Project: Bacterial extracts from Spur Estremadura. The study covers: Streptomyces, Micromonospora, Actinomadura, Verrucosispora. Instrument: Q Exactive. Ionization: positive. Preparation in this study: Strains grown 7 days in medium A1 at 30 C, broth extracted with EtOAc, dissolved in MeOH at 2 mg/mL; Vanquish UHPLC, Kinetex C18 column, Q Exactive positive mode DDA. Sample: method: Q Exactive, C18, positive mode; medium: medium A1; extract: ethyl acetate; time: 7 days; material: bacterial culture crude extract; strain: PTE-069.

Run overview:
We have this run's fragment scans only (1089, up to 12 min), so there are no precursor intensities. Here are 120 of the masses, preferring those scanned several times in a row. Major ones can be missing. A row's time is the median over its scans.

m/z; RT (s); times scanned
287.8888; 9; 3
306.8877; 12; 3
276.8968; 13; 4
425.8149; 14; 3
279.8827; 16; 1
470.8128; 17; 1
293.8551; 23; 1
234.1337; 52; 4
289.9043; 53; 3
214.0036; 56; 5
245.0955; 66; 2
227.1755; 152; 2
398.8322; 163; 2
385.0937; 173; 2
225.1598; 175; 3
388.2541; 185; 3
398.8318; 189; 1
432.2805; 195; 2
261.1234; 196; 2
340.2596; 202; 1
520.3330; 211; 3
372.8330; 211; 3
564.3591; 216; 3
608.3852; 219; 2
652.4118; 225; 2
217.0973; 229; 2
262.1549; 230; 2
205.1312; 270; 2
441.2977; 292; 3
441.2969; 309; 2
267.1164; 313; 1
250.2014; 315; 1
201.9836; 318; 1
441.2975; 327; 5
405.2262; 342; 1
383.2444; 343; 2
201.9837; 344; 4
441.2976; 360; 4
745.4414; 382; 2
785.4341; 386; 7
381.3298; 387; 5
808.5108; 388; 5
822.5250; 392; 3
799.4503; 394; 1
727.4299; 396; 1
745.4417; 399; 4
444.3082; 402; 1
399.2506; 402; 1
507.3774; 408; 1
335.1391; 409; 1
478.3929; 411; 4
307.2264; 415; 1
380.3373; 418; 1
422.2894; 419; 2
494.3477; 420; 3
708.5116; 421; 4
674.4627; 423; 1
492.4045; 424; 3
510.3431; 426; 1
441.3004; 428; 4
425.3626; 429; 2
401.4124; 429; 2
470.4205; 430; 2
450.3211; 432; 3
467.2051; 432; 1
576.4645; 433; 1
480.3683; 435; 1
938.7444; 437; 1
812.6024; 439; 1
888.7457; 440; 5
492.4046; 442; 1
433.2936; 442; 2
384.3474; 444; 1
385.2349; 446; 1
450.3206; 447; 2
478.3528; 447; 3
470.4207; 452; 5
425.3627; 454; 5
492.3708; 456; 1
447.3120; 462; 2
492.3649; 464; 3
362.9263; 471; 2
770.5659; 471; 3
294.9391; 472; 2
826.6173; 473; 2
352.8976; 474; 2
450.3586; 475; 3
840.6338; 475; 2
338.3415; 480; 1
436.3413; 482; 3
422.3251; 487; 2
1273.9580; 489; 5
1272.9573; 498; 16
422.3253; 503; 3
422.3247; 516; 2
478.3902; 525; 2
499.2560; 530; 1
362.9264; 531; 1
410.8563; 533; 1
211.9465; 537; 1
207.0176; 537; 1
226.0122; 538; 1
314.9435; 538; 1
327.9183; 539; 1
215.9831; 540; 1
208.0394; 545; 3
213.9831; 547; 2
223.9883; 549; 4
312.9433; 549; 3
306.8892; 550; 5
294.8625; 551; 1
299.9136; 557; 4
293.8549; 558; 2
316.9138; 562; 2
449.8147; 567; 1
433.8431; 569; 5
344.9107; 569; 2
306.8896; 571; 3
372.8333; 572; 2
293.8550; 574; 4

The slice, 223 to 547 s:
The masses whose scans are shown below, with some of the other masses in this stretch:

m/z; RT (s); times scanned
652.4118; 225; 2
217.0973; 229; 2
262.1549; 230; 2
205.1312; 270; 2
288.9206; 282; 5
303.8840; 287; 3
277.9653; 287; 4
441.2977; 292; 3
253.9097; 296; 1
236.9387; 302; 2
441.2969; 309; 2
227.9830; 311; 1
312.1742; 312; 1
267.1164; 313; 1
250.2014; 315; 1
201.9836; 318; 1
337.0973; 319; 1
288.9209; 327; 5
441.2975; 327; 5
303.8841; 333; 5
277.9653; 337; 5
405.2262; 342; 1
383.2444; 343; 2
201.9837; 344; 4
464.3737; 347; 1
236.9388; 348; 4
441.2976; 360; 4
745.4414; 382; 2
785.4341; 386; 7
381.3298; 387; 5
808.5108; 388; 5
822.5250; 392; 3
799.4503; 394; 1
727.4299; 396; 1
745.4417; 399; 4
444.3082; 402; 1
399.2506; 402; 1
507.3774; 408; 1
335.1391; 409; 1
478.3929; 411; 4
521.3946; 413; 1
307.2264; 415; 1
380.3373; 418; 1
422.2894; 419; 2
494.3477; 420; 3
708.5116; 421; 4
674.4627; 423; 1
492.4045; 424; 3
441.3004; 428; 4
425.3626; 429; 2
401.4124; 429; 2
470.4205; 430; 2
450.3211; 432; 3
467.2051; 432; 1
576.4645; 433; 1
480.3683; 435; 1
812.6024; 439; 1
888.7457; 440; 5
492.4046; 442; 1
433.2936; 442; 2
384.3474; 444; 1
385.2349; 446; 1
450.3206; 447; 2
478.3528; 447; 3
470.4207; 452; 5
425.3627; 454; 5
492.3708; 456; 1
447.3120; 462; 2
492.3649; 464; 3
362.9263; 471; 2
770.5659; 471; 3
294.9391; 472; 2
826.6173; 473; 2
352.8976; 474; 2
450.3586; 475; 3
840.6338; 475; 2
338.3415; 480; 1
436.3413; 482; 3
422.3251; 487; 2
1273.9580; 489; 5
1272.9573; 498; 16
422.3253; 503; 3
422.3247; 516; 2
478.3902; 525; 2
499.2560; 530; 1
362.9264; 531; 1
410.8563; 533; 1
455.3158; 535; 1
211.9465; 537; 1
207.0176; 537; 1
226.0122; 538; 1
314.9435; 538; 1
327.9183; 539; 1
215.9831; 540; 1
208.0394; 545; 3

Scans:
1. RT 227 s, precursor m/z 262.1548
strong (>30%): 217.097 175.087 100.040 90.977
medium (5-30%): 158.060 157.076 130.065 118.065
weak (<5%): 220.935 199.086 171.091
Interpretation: Best ion formula, uncertain: C14H20N3O2+. This ion alone may not settle the call. Confidence 0.81.
Peak formulas, by exact mass:
217.097 C12H13N2O2+ (loss of C2H7N)
199.086 C12H11N2O+
175.087 C10H11N2O+ (loss of C4H9NO)
171.091 C11H11N2+ (loss of C3H9NO2)
158.060 C10H8NO+ (loss of C4H12N2O)
157.076 C10H9N2+ (loss of C4H11NO2)
130.065 C9H8N+ (loss of C5H12N2O2)
118.065 C8H8N+ (loss of C6H12N2O2)
100.040 C4H6NO2+ (loss of C10H14N2)

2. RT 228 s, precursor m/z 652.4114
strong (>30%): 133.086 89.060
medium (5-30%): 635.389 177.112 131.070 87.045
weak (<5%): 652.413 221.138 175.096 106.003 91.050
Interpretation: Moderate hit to HO-PEG14-OH, OCCOCCOCCOCCOCCOCCOCCOCCOCCOCCOCCOCCOCCOCCO; C28H58O15 as [M+NH4]+. The formula is firmer than the structure.
Peak formulas, by exact mass:
652.413 precursor
635.389 C28H59O15+ (loss of NH3)
221.138 C10H21O5+
177.112 C8H17O4+
133.086 C6H13O3+
131.070 C6H11O3+
89.060 C4H9O2+
87.045 C4H7O2+

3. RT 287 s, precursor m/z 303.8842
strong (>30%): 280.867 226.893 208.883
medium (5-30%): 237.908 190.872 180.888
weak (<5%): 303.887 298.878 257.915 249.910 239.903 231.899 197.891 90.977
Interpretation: Likely inorganic or metal-containing ion. Confidence 0.80.

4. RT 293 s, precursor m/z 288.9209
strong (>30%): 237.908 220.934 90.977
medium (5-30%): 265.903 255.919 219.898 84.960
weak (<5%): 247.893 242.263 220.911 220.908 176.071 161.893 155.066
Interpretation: Likely inorganic or metal-containing ion. Confidence 0.80.

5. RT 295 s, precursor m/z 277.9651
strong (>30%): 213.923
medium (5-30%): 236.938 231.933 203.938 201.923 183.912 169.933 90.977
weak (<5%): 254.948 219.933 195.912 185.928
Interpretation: Likely inorganic or metal-containing ion. Confidence 0.80.

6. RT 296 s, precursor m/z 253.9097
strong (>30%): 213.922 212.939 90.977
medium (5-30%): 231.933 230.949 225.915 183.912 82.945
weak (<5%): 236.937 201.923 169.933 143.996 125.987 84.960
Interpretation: Likely inorganic or metal-containing ion. Confidence 0.80.

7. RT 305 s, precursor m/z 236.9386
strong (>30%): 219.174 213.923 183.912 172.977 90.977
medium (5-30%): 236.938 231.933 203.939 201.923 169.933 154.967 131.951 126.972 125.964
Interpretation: Likely inorganic or metal-containing ion. Confidence 0.80.

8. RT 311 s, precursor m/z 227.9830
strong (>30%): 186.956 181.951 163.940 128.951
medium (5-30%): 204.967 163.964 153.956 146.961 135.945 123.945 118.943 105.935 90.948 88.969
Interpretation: Likely inorganic or metal-containing ion. Confidence 0.80.

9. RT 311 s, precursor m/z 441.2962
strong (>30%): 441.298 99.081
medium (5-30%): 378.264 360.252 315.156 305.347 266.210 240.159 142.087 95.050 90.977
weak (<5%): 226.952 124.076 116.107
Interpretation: Best ion formula, uncertain: C26H42NaO4+. A better scan would help confirm this.

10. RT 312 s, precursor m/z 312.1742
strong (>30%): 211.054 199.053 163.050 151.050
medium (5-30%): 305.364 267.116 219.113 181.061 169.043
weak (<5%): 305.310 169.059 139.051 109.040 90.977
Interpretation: Precursor loses C2H7N to 267.116. Formula candidates: C15H26N3O2S+, score 0.45. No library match.

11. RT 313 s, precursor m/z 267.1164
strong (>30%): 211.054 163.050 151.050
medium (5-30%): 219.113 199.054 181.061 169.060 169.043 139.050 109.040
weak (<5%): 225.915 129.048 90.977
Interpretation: Precursor loses C4H8 to 211.054, C5H8 to 199.054. Formula candidates: C13H19N2O2S+, score 0.83. If right, neutral C13H18N2O2S, [M+H]+. If C13H19N2O2S+: fragments: 219.113 C12H15N2O2+, 211.054 C9H11N2O2S+, 199.054 C8H11N2O2S+, 169.043 C7H9N2OS+, 163.050 C8H7N2O2+, 151.050 C7H7N2O2+, 139.050 C6H7N2O2+, 109.040 C5H5N2O+. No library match.

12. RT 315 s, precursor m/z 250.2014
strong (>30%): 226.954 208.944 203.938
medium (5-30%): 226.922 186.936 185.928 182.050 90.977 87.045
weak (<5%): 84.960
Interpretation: Likely inorganic or metal-containing ion. Confidence 0.80.

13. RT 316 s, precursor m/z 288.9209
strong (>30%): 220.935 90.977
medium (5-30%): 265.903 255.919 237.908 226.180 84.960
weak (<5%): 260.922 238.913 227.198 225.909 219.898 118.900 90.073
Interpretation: Likely inorganic or metal-containing ion. Confidence 0.80.

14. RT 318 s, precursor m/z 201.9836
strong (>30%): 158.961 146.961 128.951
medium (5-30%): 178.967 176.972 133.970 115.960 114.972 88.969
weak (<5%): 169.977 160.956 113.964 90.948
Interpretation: Likely inorganic or metal-containing ion. Confidence 0.80.

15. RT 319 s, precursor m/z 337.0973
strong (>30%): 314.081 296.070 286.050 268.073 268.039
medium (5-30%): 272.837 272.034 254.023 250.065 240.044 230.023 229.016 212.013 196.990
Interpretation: Reads as iron adduct ion (FeC15H23NO4+). Confidence 0.81.

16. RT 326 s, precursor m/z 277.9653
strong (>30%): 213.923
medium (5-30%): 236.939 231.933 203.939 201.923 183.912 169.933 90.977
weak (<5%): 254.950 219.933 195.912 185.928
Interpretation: Likely inorganic or metal-containing ion. Confidence 0.80.

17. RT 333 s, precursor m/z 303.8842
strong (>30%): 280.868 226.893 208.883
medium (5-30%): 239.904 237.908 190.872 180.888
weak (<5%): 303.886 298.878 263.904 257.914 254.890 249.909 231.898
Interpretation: Likely inorganic or metal-containing ion. Confidence 0.80.

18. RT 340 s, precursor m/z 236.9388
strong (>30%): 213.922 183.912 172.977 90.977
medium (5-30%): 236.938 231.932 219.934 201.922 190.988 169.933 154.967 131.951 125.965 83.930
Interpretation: Likely inorganic or metal-containing ion. Confidence 0.80.

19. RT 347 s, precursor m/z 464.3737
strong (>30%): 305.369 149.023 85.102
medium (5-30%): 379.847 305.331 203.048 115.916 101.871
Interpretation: Ion C28H50NO4+, likely [M+NH4]+ of C28H46O4; structure open. Confidence 0.70.
Peak formulas, by exact mass:
149.023 C8H5O3+
85.102 C6H13+

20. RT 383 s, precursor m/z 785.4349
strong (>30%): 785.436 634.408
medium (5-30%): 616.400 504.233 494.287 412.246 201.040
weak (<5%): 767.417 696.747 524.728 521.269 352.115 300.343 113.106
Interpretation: Ion C44H62N2NaO9+, likely [M+Na]+ of C44H62N2O9; structure open. Confidence 0.91.
Peak formulas, by exact mass:
785.436 precursor
521.269 C33H38NaO4+
504.233 C25H37NaO9+•
494.287 C28H41NNaO5+
412.246 C23H35NNaO4+
352.115 C18H19NNaO5+
201.040 C8H9O6+

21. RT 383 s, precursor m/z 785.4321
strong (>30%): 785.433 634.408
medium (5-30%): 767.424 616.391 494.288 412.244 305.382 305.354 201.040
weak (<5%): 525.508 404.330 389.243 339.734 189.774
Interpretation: Ion C44H62N2NaO9+, likely [M+Na]+ of C44H62N2O9; structure open. Confidence 0.88.
Peak formulas, by exact mass:
785.433 precursor
767.424 C44H60N2NaO8+ (loss of H2O)
634.408 C37H57NNaO6+ (loss of C7H5NO3)
494.288 C28H41NNaO5+
404.330 C27H43NNa+
201.040 C8H9O6+

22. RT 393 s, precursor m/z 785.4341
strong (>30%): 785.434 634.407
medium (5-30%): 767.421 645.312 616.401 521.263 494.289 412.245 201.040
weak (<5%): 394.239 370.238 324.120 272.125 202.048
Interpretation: Ion C44H62N2NaO9+, likely [M+Na]+ of C44H62N2O9; structure open. Confidence 0.92.
Peak formulas, by exact mass:
785.434 precursor
645.312 C35H46N2NaO8+ (loss of C9H16O)
634.407 C37H57NNaO6+ (loss of C7H5NO3)
616.401 C39H54NO5+ (loss of C5H8NNaO4)
412.245 C23H35NNaO4+
394.239 C25H32NO3+
370.238 C23H32NO3+
324.120 C17H19NNaO4+
272.125 C14H19NNaO3+
202.048 C9H9NNaO3+
201.040 C8H9O6+

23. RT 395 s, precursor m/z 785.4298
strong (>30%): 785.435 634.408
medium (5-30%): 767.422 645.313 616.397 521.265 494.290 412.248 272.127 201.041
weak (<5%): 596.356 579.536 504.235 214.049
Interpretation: Ion C44H62N2NaO9+, likely [M+Na]+ of C44H62N2O9; structure open. Confidence 0.92.
Peak formulas, by exact mass:
785.435 precursor
767.422 C44H60N2NaO8+ (loss of H2O)
645.313 C35H46N2NaO8+ (loss of C9H16O)
634.408 C37H57NNaO6+ (loss of C7H5NO3)
504.235 C28H35NNaO6+
272.127 C16H18NO3+
201.041 C8H9O6+

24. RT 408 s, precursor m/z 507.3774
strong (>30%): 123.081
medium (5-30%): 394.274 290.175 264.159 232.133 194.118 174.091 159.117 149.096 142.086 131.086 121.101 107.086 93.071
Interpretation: Fragments with one fitting formula: 159.117 C12H15+, 149.096 C10H13O+, 131.086 C10H11+, 123.081 C8H11O+, 121.101 C9H13+, 107.086 C8H11+, 93.071 C7H9+. Formula candidates: C29H51N2O5+, score 0.16. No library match.

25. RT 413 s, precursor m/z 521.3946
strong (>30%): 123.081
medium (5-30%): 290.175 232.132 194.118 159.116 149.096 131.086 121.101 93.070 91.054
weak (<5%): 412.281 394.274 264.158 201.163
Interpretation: Best ion formula, uncertain: C30H53N2O5+. Confidence 0.53.
Peak formulas, by exact mass:
290.175 C17H24NO3+
201.163 C15H21+
194.118 C11H16NO2+
159.116 C12H15+
149.096 C10H13O+
131.086 C10H11+
123.081 C8H11O+
121.101 C9H13+
93.070 C7H9+
91.054 C7H7+

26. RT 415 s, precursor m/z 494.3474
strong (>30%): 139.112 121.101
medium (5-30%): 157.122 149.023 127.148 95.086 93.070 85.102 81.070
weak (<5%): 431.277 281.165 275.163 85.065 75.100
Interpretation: Ion formula C28H48NO6+; adduct and structure open. Confidence 0.98.
Peak formulas, by exact mass:
157.122 C9H17O2+
149.023 C8H5O3+
139.112 C9H15O+
127.148 C9H19+
121.101 C9H13+
95.086 C7H11+
93.070 C7H9+
85.102 C6H13+
81.070 C6H9+

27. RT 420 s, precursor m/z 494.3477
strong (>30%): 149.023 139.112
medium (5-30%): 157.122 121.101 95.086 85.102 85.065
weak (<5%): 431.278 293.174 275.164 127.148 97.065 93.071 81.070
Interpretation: Ion formula C28H48NO6+; adduct and structure open. Confidence 0.98.
Peak formulas, by exact mass:
157.122 C9H17O2+
149.023 C8H5O3+
139.112 C9H15O+
121.101 C9H13+
95.086 C7H11+
93.071 C7H9+
85.102 C6H13+
85.065 C5H9O+

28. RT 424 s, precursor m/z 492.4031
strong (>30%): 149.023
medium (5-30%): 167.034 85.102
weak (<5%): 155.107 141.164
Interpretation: Ion C30H54NO4+, likely [M+NH4]+ of C30H50O4; structure open. Confidence 0.92. Likely class: Benzene and substituted derivatives.
Peak formulas, by exact mass:
167.034 C8H7O4+
155.107 C9H15O2+
149.023 C8H5O3+
85.102 C6H13+
Structure candidates for C30H50O4 [M+NH4]+, most likely first:
Diundecyl phthalate, CCCCCCCCCCCOC(=O)c1ccccc1C(=O)OCCCCCCCCCCC (0.04)
bis(9-methyldecyl) benzene-1,4-dicarboxylate, CC(C)CCCCCCCCOC(=O)c1ccc(C(=O)OCCCCCCCCC(C)C)cc1 (0.03)
CCCCCCCCCCCCOC(=O)c1ccc(C(=O)OCCCCCCCCCC)cc1 (in silico) (0.03)
something else (0.90)

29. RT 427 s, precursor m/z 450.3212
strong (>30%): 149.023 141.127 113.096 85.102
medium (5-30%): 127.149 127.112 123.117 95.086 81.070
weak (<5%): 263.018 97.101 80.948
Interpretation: Ion formula C26H44NO5+; adduct and structure open. Confidence 0.99. Likely class: Benzene and substituted derivatives.
Peak formulas, by exact mass:
149.023 C8H5O3+
141.127 C9H17O+
127.149 C9H19+
127.112 C8H15O+
123.117 C9H15+
113.096 C7H13O+
97.101 C7H13+
95.086 C7H11+
85.102 C6H13+
81.070 C6H9+

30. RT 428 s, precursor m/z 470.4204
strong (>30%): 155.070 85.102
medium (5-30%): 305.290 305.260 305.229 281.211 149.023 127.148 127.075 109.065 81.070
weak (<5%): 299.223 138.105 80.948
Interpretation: Ion formula C28H56NO4+; adduct and structure open. Confidence 1.00. Likely class: Fatty Acyls.
Peak formulas, by exact mass:
299.223 C17H31O4+ (loss of C11H25N)
155.070 C8H11O3+
127.148 C9H19+
127.075 C7H11O2+
109.065 C7H9O+
85.102 C6H13+
81.070 C6H9+

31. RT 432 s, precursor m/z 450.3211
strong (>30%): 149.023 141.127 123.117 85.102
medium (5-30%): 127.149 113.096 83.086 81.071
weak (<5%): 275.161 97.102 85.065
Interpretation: Ion formula C26H44NO5+; adduct and structure open. Confidence 0.97. Likely class: Benzene and substituted derivatives.
Peak formulas, by exact mass:
149.023 C8H5O3+
141.127 C9H17O+
127.149 C9H19+
123.117 C9H15+
113.096 C7H13O+
85.102 C6H13+
85.065 C5H9O+
83.086 C6H11+
81.071 C6H9+

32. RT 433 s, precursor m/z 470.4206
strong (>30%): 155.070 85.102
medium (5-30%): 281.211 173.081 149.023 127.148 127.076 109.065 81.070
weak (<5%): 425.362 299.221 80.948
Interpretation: Ion formula C28H56NO4+; adduct and structure open. Confidence 1.00. Likely class: Fatty Acyls.
Peak formulas, by exact mass:
173.081 C8H13O4+
155.070 C8H11O3+
127.148 C9H19+
127.076 C7H11O2+
109.065 C7H9O+
85.102 C6H13+
81.070 C6H9+

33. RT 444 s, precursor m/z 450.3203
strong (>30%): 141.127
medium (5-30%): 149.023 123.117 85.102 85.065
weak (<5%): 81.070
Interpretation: Ion C26H44NO5+, likely [M+NH4]+ of C26H40O5; structure open. Confidence 0.96. Likely class: Benzene and substituted derivatives.
Peak formulas, by exact mass:
149.023 C8H5O3+
141.127 C9H17O+
123.117 C9H15+
85.102 C6H13+
85.065 C5H9O+
81.070 C6H9+

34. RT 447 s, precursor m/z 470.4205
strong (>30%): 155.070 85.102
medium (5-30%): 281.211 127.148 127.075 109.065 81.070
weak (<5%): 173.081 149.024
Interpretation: Ion formula C28H56NO4+; adduct and structure open. Confidence 1.00.
Peak formulas, by exact mass:
173.081 C8H13O4+
155.070 C8H11O3+
127.148 C9H19+
127.075 C7H11O2+
109.065 C7H9O+
85.102 C6H13+
81.070 C6H9+

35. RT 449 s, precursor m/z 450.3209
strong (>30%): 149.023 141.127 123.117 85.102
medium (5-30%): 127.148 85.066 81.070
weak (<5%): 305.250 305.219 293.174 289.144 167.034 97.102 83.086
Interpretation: Ion C26H44NO5+, likely [M+NH4]+ of C26H40O5; structure open. Confidence 0.96. Likely class: Benzene and substituted derivatives.
Peak formulas, by exact mass:
149.023 C8H5O3+
141.127 C9H17O+
127.148 C9H19+
123.117 C9H15+
85.102 C6H13+
85.066 C5H9O+
81.070 C6H9+

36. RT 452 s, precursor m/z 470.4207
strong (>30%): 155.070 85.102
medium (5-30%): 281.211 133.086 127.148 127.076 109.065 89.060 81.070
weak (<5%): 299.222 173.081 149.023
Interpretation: Ion formula C28H56NO4+; adduct and structure open. Confidence 1.00.
Peak formulas, by exact mass:
155.070 C8H11O3+
127.148 C9H19+
127.076 C7H11O2+
109.065 C7H9O+
85.102 C6H13+
81.070 C6H9+

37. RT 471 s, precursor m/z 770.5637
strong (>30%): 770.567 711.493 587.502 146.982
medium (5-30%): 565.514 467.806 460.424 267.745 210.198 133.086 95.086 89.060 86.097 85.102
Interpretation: Ion C41H82NNaO8P+, likely [M+Na]+ of C41H82NO8P; structure open. Confidence 0.87. Likely class: Glycerophospholipids.
Peak formulas, by exact mass:
770.567 precursor
711.493 C38H73NaO8P+ (loss of C3H9N)
565.514 C34H70NaO4+
146.982 C2H5NaO4P+
95.086 C7H11+
86.097 C5H12N+
85.102 C6H13+

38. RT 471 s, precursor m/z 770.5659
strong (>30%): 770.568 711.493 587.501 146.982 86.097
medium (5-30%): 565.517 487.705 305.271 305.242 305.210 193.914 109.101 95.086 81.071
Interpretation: Lipid PC 33:0 (C41H82NO8P, [M+Na]+); chains and positions are not fixed. Confidence 0.98.
Peak formulas, by exact mass:
770.568 precursor
711.493 C38H73NaO8P+ (loss of C3H9N)
565.517 C34H70NaO4+
305.210 C17H30NaO3+
146.982 C2H5NaO4P+
109.101 C8H13+
95.086 C7H11+
86.097 C5H12N+
81.071 C6H9+

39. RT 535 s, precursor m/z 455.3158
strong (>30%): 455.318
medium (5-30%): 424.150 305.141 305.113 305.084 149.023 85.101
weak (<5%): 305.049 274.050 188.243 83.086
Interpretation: Fragments with one fitting formula: 85.101 C6H13+, 83.086 C6H11+. No formula scored well. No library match.

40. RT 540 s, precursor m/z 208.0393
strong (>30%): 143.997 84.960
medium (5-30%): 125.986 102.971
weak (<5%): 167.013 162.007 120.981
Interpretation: Reads as calcium adduct ion (CaC7H10N3O2+). Confidence 0.80.

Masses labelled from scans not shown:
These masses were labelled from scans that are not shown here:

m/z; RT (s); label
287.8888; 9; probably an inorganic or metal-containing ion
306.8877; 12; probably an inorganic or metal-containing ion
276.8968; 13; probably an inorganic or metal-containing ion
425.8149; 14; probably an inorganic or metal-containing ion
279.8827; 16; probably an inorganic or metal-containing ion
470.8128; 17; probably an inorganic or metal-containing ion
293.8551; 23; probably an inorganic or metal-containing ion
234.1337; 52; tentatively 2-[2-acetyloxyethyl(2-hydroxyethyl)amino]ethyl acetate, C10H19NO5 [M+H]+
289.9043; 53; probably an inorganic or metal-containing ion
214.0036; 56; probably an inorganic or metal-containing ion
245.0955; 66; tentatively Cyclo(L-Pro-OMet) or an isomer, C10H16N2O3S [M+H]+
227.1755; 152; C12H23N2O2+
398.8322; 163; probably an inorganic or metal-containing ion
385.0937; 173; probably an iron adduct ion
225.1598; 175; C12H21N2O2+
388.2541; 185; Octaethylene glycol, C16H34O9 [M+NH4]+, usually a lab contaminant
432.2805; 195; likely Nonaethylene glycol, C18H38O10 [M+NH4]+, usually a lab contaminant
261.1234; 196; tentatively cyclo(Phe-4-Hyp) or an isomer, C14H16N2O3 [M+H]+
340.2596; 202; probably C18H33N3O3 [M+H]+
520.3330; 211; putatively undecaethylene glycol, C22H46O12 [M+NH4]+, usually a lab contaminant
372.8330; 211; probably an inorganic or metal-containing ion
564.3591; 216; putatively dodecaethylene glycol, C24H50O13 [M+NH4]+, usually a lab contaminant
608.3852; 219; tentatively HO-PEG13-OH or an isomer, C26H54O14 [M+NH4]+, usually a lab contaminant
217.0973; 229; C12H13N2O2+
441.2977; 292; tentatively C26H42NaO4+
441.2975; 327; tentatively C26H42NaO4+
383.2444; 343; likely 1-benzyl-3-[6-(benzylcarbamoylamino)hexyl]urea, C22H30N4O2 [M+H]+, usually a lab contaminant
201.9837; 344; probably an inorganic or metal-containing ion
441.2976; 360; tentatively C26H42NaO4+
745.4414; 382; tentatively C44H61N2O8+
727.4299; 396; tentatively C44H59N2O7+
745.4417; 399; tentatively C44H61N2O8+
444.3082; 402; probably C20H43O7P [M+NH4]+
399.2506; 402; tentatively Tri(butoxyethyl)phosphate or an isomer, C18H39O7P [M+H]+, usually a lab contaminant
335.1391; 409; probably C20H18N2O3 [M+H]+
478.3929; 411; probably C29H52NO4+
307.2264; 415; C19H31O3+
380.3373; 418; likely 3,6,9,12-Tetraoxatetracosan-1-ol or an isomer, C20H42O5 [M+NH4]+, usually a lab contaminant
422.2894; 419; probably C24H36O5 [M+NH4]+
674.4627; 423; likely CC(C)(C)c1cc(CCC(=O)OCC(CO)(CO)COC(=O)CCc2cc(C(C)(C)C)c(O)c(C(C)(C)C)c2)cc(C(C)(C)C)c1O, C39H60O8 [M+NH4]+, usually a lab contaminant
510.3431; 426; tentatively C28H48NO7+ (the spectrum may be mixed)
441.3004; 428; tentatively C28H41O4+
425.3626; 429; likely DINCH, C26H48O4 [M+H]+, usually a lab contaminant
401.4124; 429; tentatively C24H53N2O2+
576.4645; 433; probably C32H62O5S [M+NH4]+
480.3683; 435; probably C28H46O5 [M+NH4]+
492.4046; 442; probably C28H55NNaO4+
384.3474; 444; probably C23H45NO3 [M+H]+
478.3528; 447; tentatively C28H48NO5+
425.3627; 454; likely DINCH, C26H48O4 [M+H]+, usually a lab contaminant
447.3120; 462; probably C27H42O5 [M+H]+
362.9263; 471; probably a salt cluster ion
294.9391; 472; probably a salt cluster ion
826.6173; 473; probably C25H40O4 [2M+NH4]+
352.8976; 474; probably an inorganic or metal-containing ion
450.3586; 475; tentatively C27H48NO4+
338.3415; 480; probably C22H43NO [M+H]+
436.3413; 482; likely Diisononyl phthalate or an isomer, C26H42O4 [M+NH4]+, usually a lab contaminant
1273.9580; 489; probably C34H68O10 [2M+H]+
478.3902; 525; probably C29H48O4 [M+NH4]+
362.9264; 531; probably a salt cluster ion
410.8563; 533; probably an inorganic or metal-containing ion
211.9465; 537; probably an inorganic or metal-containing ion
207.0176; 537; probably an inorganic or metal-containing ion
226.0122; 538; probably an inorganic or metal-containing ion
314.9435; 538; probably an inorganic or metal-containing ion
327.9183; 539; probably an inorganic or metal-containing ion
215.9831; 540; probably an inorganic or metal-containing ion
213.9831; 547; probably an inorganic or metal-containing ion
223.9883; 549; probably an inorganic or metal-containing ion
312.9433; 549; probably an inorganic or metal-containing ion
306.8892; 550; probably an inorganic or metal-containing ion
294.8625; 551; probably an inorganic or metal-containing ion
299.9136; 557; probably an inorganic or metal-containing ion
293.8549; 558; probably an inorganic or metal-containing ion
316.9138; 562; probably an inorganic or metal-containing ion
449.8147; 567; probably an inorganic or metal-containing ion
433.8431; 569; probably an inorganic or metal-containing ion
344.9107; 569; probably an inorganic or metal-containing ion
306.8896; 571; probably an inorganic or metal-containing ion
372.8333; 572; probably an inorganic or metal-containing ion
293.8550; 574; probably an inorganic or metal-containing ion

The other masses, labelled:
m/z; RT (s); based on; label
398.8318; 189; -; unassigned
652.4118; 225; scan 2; tentatively HO-PEG14-OH or an isomer, C28H58O15 [M+NH4]+, usually a lab contaminant
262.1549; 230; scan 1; tentatively C14H20N3O2+
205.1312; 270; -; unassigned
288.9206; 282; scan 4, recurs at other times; probably an inorganic or metal-containing ion (perhaps background, or a peak's tail)
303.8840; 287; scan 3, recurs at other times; probably an inorganic or metal-containing ion (perhaps background, or a peak's tail)
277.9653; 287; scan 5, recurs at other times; probably an inorganic or metal-containing ion (perhaps background, or a peak's tail)
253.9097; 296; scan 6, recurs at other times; probably an inorganic or metal-containing ion (perhaps background, or a peak's tail)
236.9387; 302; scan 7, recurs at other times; probably an inorganic or metal-containing ion (perhaps background, or a peak's tail)
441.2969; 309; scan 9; tentatively C26H42NaO4+
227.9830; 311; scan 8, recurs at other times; probably an inorganic or metal-containing ion (perhaps background, or a peak's tail)
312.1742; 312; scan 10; unassigned
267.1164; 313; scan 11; unassigned
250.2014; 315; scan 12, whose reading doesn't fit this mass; unassigned
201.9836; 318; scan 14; probably an inorganic or metal-containing ion
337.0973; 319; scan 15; probably an iron adduct ion
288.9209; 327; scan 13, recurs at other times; probably an inorganic or metal-containing ion (perhaps background, or a peak's tail)
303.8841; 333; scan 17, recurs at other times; probably an inorganic or metal-containing ion (perhaps background, or a peak's tail)
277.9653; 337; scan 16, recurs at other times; probably an inorganic or metal-containing ion (perhaps background, or a peak's tail)
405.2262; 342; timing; probably [M+Na]+ of the molecule that gives 383.2444 (C22H30N4O2), usually a lab contaminant
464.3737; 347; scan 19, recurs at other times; probably C28H46O4 [M+NH4]+ (perhaps background, or a peak's tail)
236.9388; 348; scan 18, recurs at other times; probably an inorganic or metal-containing ion (perhaps background, or a peak's tail)
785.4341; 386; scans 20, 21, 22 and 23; probably C44H62N2O9 [M+Na]+
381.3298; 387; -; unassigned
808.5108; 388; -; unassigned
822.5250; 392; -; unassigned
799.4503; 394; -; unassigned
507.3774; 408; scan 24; unassigned
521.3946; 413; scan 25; tentatively C30H53N2O5+
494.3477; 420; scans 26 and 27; C28H48NO6+
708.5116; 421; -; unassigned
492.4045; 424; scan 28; probably C30H50O4 [M+NH4]+
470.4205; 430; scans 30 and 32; C28H56NO4+
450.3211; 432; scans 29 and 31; C26H44NO5+
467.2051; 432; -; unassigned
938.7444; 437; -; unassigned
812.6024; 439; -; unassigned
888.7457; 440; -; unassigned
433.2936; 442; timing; probably [M+H]+ of the molecule that gives 450.3206 (C26H40O5)
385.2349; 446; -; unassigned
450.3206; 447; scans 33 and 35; probably C26H40O5 [M+NH4]+
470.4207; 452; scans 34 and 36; C28H56NO4+
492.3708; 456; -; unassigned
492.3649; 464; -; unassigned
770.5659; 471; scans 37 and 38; PC 33:0, C41H82NO8P [M+Na]+
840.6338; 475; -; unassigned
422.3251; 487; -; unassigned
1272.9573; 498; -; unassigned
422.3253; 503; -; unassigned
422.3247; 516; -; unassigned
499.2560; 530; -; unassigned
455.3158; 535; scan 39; unassigned
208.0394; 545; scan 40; probably a calcium adduct ion

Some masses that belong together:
- At 343 s, 2 masses probably come from one molecule, likely 1-benzyl-3-[6-(benzylcarbamoylamino)hexyl]urea (C22H30N4O2), usually a lab contaminant: 383.2444 [M+H]+ and 405.2262 [M+Na]+.
- At 447 s, 2 masses probably come from one molecule, C26H40O5: 450.3206 [M+NH4]+ and 433.2936 [M+H]+.